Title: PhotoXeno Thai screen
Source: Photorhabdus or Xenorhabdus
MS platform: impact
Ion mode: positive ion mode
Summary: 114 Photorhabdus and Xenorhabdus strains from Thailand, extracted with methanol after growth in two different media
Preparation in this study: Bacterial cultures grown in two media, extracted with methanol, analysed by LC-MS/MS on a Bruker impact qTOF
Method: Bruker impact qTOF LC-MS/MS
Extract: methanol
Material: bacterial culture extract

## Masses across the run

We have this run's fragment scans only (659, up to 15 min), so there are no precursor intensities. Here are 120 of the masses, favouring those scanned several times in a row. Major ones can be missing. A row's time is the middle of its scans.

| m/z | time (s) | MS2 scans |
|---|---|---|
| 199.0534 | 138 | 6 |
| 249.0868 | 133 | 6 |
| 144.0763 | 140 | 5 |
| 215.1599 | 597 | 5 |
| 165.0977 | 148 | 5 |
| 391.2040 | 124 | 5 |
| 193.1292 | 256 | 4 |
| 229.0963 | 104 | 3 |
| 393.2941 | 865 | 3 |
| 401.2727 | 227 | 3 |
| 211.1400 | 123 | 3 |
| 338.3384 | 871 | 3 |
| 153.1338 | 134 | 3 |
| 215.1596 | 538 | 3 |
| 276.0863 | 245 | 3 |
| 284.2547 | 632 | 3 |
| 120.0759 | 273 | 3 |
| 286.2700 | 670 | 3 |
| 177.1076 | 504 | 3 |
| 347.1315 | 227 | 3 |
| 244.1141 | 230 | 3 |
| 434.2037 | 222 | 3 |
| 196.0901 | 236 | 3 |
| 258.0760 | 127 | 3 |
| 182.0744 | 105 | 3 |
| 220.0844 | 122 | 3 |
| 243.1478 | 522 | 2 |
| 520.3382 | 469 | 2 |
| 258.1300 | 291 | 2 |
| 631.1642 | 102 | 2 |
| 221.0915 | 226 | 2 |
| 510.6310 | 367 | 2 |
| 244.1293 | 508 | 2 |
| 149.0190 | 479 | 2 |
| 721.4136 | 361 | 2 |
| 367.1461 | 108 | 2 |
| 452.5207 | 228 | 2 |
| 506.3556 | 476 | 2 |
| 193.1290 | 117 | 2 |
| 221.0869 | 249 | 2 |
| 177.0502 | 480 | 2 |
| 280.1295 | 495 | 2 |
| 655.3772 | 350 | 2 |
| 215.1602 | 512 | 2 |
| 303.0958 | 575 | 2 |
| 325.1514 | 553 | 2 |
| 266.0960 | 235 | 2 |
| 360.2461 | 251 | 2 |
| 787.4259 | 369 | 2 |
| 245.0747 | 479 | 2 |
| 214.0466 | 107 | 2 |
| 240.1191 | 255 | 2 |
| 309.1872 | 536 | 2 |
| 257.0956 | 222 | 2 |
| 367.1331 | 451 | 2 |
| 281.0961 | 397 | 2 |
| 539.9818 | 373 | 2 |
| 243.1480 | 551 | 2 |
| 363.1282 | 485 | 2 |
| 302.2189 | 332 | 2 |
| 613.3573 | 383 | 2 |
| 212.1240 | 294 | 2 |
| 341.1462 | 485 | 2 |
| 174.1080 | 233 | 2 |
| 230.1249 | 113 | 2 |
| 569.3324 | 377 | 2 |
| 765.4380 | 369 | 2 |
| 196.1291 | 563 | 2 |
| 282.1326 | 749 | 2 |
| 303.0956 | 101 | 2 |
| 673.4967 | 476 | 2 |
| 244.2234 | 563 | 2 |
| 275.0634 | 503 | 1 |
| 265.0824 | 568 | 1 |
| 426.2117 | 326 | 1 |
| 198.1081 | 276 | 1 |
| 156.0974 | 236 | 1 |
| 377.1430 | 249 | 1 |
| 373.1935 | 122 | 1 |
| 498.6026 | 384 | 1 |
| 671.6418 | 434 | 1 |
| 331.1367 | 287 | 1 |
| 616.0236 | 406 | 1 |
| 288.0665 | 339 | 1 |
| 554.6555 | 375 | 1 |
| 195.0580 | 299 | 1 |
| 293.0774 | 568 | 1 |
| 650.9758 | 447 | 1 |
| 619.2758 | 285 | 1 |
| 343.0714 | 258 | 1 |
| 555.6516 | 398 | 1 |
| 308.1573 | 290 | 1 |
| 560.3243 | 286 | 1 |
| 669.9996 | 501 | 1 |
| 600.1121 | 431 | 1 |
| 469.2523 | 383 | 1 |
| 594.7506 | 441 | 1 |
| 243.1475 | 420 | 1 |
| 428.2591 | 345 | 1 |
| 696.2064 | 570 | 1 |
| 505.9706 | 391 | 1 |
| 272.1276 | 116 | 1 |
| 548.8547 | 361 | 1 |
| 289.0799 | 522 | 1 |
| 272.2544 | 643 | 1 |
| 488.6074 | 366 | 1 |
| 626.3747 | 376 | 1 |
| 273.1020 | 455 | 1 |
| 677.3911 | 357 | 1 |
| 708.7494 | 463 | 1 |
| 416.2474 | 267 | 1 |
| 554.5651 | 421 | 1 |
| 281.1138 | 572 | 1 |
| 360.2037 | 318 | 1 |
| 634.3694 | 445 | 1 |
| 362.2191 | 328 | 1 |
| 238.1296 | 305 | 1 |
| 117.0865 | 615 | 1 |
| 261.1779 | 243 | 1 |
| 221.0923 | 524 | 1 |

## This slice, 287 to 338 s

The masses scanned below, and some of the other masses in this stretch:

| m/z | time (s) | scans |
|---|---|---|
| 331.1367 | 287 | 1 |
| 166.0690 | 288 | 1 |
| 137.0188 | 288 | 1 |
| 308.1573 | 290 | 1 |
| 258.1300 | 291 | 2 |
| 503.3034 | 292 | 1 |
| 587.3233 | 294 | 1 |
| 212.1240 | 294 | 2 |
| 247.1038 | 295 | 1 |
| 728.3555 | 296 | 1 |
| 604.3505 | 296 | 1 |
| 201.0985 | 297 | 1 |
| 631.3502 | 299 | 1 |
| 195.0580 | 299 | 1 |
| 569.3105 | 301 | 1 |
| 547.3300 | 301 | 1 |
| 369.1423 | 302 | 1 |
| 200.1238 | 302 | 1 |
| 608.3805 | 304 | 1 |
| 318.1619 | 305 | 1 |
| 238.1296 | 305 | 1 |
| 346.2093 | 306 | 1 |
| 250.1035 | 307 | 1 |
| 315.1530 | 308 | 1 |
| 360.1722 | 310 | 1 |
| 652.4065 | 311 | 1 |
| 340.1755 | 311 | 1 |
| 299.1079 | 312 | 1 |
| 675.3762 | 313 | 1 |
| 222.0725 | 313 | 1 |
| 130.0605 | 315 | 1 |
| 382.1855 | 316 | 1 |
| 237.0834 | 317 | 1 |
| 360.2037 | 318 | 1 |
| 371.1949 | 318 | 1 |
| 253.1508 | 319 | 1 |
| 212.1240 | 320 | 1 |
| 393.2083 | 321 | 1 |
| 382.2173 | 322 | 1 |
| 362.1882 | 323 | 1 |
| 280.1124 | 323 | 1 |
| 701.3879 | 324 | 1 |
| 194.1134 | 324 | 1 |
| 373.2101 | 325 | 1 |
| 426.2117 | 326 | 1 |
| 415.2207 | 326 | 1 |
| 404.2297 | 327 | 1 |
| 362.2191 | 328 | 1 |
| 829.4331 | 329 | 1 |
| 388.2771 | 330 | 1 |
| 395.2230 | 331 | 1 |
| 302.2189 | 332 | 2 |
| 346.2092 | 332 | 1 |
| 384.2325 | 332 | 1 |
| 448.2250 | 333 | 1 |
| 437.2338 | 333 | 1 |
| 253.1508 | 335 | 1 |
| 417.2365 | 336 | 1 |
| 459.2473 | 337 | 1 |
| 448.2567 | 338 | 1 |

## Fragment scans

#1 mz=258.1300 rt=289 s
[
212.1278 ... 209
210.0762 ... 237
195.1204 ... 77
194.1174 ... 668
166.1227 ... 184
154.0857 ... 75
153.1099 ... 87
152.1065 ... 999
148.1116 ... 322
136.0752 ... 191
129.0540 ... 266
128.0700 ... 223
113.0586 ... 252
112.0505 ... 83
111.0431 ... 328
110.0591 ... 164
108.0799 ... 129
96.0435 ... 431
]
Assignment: C12H20NO5+; most likely C12H19NO5 as [M+H]+. No structure assigned. Estimated probability 0.73.
Peaks: 96.0435 C5H6NO+; 108.0799 C7H10N+; 110.0591 C6H8NO+; 111.0431 C6H7O2+; 113.0586 C6H9O2+; 128.0700 C6H10NO2+; 129.0540 C6H9O3+; 136.0752 C8H10NO+; 148.1116 C10H14N+; 152.1065 C9H14NO+; 154.0857 C8H12NO2+; 166.1227 C10H16NO+ (C2H4O4 lost); 194.1174 C11H16NO2+ (CH2O2 + H2O lost); 210.0762 C10H12NO4+; 212.1278 C11H18NO3+ (CH2O2 lost)

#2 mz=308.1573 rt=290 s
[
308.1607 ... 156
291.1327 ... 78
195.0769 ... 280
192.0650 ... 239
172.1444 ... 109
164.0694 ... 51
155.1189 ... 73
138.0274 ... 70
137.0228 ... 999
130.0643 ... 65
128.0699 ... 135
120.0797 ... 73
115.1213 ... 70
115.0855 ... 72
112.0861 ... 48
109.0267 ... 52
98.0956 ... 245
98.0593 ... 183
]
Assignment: Candidate ion formulas, none certain: C15H22N3O4+ 0.74. The first would be C15H21N3O4 as [M+H]+. Under C15H22N3O4+: fragments: 291.1327 C15H19N2O4+, 195.0769 C9H11N2O3+, 192.0650 C10H10NO3+, 172.1444 C8H18N3O+, 164.0694 C9H10NO2+, 155.1189 C8H15N2O+, 137.0228 C7H5O3+, 130.0643 C9H8N+, 128.0699 C6H10NO2+, 120.0797 C8H10N+, 115.1213 C6H15N2+, 115.0855 C5H11N2O+, 112.0861 C5H10N3+, 109.0267 C6H5O2+, 98.0956 C6H12N+, 98.0593 C5H8NO+.

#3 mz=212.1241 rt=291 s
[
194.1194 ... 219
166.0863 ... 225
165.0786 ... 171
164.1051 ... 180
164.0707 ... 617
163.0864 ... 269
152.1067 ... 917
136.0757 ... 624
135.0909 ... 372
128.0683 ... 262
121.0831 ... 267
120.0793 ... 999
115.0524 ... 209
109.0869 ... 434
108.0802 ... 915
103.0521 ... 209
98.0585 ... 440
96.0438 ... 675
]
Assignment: Tentative composition C11H18NO3+. This scan alone may not settle the call. Estimated probability 0.69.
Peaks: 96.0438 C5H6NO+; 98.0585 C5H8NO+; 103.0521 C8H7+; 108.0802 C7H10N+; 115.0524 C9H7+; 120.0793 C8H10N+ (C3H8O3 lost); 128.0683 C6H10NO2+ (C5H8O lost); 136.0757 C8H10NO+ (C3H8O2 lost); 152.1067 C9H14NO+ (C2H4O2 lost); 164.0707 C9H10NO2+; 164.1051 C10H14NO+ (CH4O2 lost); 166.0863 C9H12NO2+ (C2H6O lost)

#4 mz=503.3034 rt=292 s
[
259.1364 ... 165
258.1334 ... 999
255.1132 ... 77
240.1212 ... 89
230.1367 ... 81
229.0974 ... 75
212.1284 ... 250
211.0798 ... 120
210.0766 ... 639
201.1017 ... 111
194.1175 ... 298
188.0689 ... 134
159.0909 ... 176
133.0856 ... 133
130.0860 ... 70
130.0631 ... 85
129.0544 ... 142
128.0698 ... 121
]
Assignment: Ion formula C22H47O12+; adduct and structure open. This scan alone may not settle the call. Some main peaks are unassigned, so the spectrum may be mixed.

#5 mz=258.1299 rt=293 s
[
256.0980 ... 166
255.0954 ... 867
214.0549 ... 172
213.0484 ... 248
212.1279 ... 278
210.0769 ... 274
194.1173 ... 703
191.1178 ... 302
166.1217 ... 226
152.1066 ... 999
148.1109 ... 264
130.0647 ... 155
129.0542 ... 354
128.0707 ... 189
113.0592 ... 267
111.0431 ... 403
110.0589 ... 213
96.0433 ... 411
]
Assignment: Ion formula C12H20NO5+; adduct and structure open. Estimated probability 0.99.
Peaks: 96.0433 C5H6NO+; 110.0589 C6H8NO+; 111.0431 C6H7O2+; 113.0592 C6H9O2+; 128.0707 C6H10NO2+; 129.0542 C6H9O3+; 130.0647 C9H8N+; 148.1109 C10H14N+; 152.1066 C9H14NO+; 166.1217 C10H16NO+ (C2H4O4 lost); 194.1173 C11H16NO2+ (CH2O2 + H2O lost); 210.0769 C10H12NO4+; 212.1279 C11H18NO3+ (CH2O2 lost)

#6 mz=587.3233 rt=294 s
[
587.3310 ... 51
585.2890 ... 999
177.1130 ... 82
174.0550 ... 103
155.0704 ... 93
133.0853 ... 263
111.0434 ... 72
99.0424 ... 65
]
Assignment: Tentative composition C26H51O14+. This scan alone may not settle the call. Some main peaks are unassigned, so the spectrum may be mixed.

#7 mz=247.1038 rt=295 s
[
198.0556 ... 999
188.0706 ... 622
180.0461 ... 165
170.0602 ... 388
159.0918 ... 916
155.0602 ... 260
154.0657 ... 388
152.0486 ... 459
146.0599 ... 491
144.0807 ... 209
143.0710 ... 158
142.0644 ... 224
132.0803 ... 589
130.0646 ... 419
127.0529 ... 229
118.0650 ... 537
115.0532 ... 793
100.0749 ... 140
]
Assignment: Reads as calcium adduct ion (CaC10H23O2S+). Estimated probability 0.58.

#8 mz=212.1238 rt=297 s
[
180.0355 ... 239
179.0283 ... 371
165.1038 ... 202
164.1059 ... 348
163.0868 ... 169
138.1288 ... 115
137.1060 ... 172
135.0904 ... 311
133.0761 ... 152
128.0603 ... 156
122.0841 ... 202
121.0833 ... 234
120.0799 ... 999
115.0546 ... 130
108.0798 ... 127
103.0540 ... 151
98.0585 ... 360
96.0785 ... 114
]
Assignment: Low-mass fragments fit 138.1288 C9H16N+.

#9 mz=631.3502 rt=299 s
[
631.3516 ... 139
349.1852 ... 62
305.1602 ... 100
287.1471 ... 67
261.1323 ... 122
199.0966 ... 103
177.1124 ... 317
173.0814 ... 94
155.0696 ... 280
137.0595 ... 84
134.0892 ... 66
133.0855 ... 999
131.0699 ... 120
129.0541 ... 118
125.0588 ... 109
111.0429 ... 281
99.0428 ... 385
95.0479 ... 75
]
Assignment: C28H55O15+; most likely C28H54O15 as [M+H]+. No structure assigned. Estimated probability 0.72.
Peaks: 95.0479 C6H7O+; 99.0428 C5H7O2+; 111.0429 C6H7O2+; 125.0588 C7H9O2+; 129.0541 C6H9O3+; 137.0595 C8H9O2+; 155.0696 C8H11O3+; 173.0814 C8H13O4+; 199.0966 C10H15O4+; 261.1323 C12H21O6+; 287.1471 C14H23O6+; 305.1602 C14H25O7+; 349.1852 C16H29O8+; 631.3516 C28H55O15+ (precursor)
Structure candidates for C28H54O15 [M+H]+, most likely first: OCCOCCOCCOCCOCCOCCOC1COC2C(OCCOCCOCCOCCOCCO)COC12 (in silico): 0.05; O=C(O)CCCCC(=O)OCCOCCOCCOCCOCCOCCOCCOCCOCCOCCOCCO: 0.04; O=C(CCCCC(=O)OCCOCCOCCOCCOCCOCCO)OCCOCCOCCOCCOCCO (in silico): 0.03; none of these: 0.88

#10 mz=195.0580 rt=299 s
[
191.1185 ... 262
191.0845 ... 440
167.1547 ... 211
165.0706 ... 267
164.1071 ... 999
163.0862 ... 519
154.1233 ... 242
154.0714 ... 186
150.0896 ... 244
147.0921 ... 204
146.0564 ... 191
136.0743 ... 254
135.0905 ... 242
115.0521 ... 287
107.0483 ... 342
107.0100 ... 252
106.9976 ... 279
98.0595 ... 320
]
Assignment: Unknown.

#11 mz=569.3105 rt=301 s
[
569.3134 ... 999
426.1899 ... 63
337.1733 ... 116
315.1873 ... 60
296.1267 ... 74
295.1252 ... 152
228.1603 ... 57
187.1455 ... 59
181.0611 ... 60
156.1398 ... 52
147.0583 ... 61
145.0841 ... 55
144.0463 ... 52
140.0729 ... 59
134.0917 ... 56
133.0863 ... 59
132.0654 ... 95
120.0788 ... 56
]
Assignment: Tentative composition C24H50NaO13+. This ion alone may not settle the call.

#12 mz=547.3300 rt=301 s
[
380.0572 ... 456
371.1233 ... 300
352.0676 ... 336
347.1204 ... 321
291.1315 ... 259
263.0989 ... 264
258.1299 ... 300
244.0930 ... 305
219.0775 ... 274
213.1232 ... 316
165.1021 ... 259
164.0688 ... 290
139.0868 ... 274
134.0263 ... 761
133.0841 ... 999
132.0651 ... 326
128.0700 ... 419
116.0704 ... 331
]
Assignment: Tentative composition C24H51O13+. This scan alone may not settle the call. Some main peaks are unassigned, so the spectrum may be mixed.

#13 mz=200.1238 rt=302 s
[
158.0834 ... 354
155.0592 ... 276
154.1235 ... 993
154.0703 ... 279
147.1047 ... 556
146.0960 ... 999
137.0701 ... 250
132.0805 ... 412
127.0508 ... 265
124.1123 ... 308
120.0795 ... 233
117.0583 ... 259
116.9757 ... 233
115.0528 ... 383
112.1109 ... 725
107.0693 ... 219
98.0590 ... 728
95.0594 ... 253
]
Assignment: Low-mass fragments fit 124.1123 C8H14N+, 107.0693 C4H11O3+.

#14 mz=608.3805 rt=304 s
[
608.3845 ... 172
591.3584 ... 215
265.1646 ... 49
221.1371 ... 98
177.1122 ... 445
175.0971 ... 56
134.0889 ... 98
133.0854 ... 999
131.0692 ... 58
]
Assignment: [M+NH4]+ of C26H54O14, probably HO-PEG13-OH, OCCOCCOCCOCCOCCOCCOCCOCCOCCOCCOCCOCCOCCO. Estimated probability 0.89. Class: Organooxygen compounds.
Peaks: 175.0971 C8H15O4+; 265.1646 C12H25O6+; 591.3584 C26H55O14+ (NH3 lost); 608.3845 C26H58NO14+ (precursor)
Structure candidates for C26H54O14 [M+NH4]+, most likely first: HO-PEG13-OH, OCCOCCOCCOCCOCCOCCOCCOCCOCCOCCOCCOCCOCCO: 0.89; none of these: 0.11

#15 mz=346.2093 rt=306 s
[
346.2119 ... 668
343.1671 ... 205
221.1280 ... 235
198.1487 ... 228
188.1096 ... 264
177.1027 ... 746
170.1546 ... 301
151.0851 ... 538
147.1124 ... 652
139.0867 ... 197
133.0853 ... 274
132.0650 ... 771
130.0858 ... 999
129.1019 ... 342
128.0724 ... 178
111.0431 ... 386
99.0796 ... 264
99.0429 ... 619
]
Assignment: Candidate ion formulas, none certain: C19H28N3O3+ 0.22.

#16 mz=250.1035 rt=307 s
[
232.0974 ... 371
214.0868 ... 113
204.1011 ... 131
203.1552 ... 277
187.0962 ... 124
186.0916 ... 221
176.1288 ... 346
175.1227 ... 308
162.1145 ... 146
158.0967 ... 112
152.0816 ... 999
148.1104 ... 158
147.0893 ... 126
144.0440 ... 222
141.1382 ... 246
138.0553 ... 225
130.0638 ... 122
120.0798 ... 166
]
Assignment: Tentative composition C13H16NO4+. This scan alone may not settle the call. Estimated probability 0.69.
Peaks: 120.0798 C8H10N+; 130.0638 C9H8N+; 138.0553 C7H8NO2+; 144.0440 C9H6NO+; 148.1104 C10H14N+; 158.0967 C11H12N+ (C2H4O4 lost); 186.0916 C12H12NO+ (CH2O2 + H2O lost); 204.1011 C12H14NO2+ (CH2O2 lost); 214.0868 C13H12NO2+ (2 H2O lost); 232.0974 C13H14NO3+ (H2O lost)

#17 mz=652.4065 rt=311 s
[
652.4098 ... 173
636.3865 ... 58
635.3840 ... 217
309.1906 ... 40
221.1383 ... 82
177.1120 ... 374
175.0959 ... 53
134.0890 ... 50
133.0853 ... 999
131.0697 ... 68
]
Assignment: [M+NH4]+ of C28H58O15, probably HO-PEG14-OH, OCCOCCOCCOCCOCCOCCOCCOCCOCCOCCOCCOCCOCCOCCO. Estimated probability 0.79. Class: Organooxygen compounds.
Peaks: 175.0959 C8H15O4+; 309.1906 C14H29O7+; 635.3840 C28H59O15+ (NH3 lost); 652.4098 C28H62NO15+ (precursor)
Structure candidates for C28H58O15 [M+NH4]+, most likely first: HO-PEG14-OH, OCCOCCOCCOCCOCCOCCOCCOCCOCCOCCOCCOCCOCCOCCO: 0.79; none of these: 0.21

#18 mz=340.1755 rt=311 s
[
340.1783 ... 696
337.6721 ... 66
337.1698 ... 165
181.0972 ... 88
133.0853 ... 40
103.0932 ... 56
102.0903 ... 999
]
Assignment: No annotation.

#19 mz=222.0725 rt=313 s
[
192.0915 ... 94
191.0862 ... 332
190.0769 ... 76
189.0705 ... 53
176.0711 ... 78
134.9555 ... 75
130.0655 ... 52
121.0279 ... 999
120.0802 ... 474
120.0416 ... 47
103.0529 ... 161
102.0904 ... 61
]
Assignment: C11H12NO4+; most likely C11H11NO4 as [M+H]+. No structure assigned. Estimated probability 0.78.
Peaks: 103.0529 C8H7+; 120.0802 C8H10N+; 121.0279 C7H5O2+; 130.0655 C9H8N+ (C2H4O4 lost); 176.0711 C10H10NO2+ (CH2O2 lost)

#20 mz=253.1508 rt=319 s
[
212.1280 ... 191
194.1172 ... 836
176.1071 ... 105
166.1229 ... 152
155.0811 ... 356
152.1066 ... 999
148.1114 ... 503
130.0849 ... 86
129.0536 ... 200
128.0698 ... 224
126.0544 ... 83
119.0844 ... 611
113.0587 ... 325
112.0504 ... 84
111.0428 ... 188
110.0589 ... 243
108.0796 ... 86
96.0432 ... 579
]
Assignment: Candidate ion formulas, none certain: C13H21N2O3+ 0.17.

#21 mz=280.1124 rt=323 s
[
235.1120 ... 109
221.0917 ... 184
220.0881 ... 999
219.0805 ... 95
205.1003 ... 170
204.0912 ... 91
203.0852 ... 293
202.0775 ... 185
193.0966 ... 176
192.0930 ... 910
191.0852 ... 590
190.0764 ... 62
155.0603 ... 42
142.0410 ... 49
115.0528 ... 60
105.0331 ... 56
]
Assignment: Reads as calcium adduct ion (CaC17H20O+). Estimated probability 0.54.

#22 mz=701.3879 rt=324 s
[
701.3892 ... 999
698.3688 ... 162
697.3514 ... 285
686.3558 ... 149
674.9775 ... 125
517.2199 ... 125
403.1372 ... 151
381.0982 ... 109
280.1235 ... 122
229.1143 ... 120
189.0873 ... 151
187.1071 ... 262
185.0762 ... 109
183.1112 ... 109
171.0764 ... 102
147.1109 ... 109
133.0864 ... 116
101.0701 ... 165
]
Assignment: Tentative composition C30H62NaO16+. This ion alone may not settle the call.

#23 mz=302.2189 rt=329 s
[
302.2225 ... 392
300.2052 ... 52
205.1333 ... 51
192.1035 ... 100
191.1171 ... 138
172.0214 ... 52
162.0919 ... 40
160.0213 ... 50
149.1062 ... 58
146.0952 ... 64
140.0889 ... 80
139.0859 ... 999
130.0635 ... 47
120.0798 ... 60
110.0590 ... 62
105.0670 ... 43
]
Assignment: Candidate ion formulas, none certain: C16H33NO2P+ 0.42; C18H28N3O+ 0.14.

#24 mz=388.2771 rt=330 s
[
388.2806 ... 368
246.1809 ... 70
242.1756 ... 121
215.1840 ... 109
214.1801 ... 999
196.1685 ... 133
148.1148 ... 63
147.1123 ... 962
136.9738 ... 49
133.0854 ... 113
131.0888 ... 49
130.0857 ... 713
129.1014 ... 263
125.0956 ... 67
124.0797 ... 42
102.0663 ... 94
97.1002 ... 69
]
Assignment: C19H38N3O5+; most likely C19H37N3O5 as [M+H]+. No structure assigned. This scan alone may not settle the call. Estimated probability 0.73.
Peaks: 97.1002 C7H13+; 102.0663 C3H8N3O+; 125.0956 C8H13O+; 129.1014 C6H13N2O+; 130.0857 C6H12NO2+; 147.1123 C6H15N2O2+; 196.1685 C12H22NO+; 214.1801 C12H24NO2+; 242.1756 C13H24NO3+; 388.2806 C19H38N3O5+ (precursor)
Structure candidates for C19H37N3O5 [M+H]+, most likely first: CCCCCC(O)CC(=O)NC(C(=O)NC(CCCCN)C(=O)O)C(C)C (in silico): 0.14; none of these: 0.86

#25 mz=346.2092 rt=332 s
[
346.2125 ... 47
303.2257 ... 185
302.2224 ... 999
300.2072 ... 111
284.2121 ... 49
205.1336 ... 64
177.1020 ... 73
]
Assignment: Losses from the precursor: CO2 to 302.2224. Candidate ion formulas, none certain: C19H28N3O3+ 0.51. The first would be C19H27N3O3 as [M+H]+. Under C19H28N3O3+: assigned product ions: 302.2224 C18H28N3O+, 300.2072 C18H26N3O+, 284.2121 C18H26N3+, 205.1336 C12H17N2O+.

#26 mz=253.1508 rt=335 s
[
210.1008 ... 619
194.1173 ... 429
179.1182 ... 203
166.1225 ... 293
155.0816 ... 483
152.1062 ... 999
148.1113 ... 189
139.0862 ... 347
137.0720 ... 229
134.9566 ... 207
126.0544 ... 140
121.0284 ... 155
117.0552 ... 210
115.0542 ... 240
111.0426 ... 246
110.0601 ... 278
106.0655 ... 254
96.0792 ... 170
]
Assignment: Candidate ion formulas, none certain: C13H21N2O3+ 0.13.

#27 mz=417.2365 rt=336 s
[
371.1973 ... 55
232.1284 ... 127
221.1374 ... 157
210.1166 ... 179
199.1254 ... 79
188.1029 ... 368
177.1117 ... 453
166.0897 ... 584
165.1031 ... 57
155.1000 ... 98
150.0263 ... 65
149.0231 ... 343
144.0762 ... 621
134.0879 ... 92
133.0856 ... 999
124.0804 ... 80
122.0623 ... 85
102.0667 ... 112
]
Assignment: C23H33N2O5+; most likely C23H32N2O5 as [M+H]+. No structure assigned. Estimated probability 0.74.
Peaks: 149.0231 C8H5O3+; 165.1031 C9H13N2O+; 371.1973 C21H27N2O4+ (C2H6O lost)

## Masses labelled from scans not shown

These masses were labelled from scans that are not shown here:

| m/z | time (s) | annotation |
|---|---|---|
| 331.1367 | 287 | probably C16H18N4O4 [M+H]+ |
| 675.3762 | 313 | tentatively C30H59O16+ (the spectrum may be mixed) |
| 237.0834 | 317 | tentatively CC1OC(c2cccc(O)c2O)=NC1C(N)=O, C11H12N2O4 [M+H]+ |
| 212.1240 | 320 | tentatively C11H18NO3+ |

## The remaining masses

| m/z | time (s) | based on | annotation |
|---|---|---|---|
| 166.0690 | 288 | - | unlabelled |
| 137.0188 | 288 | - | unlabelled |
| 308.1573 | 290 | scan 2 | unlabelled |
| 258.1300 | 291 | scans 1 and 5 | probably C12H19NO5 [M+H]+ |
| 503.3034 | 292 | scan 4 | probably C22H47O12+ (the spectrum may be mixed) |
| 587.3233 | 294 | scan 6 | tentatively C26H51O14+ (the spectrum may be mixed) |
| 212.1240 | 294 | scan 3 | tentatively C11H18NO3+ |
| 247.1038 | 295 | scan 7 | probably a calcium adduct ion |
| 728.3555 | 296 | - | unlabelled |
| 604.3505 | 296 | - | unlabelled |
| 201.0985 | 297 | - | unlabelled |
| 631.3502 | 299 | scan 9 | probably C28H54O15 [M+H]+ |
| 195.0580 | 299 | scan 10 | unlabelled |
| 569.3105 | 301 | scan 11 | tentatively C24H50NaO13+ |
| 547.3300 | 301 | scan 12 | tentatively C24H51O13+ (the spectrum may be mixed) |
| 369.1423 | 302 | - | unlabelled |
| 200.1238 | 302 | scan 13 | unlabelled |
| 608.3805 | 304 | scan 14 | likely HO-PEG13-OH, C26H54O14 [M+NH4]+, usually a lab contaminant |
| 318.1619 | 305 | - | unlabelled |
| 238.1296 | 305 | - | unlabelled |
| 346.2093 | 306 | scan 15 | unlabelled |
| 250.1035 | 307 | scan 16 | tentatively C13H16NO4+ |
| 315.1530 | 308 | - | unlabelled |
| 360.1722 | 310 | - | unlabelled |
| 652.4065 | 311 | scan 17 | likely HO-PEG14-OH, C28H58O15 [M+NH4]+, usually a lab contaminant |
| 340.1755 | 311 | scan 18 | unlabelled |
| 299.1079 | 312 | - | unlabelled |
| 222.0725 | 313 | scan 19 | probably C11H11NO4 [M+H]+ |
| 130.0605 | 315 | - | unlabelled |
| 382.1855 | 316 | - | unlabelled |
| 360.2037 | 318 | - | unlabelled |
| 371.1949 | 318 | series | probably an ethoxylated polymer, in a series 44.026 Da apart in neutral mass |
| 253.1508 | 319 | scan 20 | unlabelled |
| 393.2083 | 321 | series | probably an ethoxylated polymer, in a series 44.026 Da apart in neutral mass |
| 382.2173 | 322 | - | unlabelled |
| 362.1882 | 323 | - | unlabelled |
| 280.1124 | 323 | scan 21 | probably a calcium adduct ion |
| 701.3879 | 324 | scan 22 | tentatively C30H62NaO16+ |
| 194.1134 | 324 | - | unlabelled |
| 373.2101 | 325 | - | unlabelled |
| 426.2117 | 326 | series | probably an ethoxylated polymer, in a series 44.026 Da apart in neutral mass |
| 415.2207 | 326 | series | probably an ethoxylated polymer, in a series 44.026 Da apart in neutral mass |
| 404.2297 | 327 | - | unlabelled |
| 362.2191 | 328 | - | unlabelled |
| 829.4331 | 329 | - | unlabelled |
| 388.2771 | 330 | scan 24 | probably C19H37N3O5 [M+H]+ |
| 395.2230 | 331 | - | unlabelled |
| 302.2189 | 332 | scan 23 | unlabelled |
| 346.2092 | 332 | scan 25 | unlabelled |
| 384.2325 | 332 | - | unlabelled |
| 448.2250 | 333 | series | probably an ethoxylated polymer, in a series 44.026 Da apart in neutral mass |
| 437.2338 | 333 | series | probably an ethoxylated polymer, in a series 44.026 Da apart in neutral mass |
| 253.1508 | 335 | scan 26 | unlabelled |
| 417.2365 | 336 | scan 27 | probably C23H32N2O5 [M+H]+ |
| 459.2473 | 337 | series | probably an ethoxylated polymer, in a series 44.026 Da apart in neutral mass |
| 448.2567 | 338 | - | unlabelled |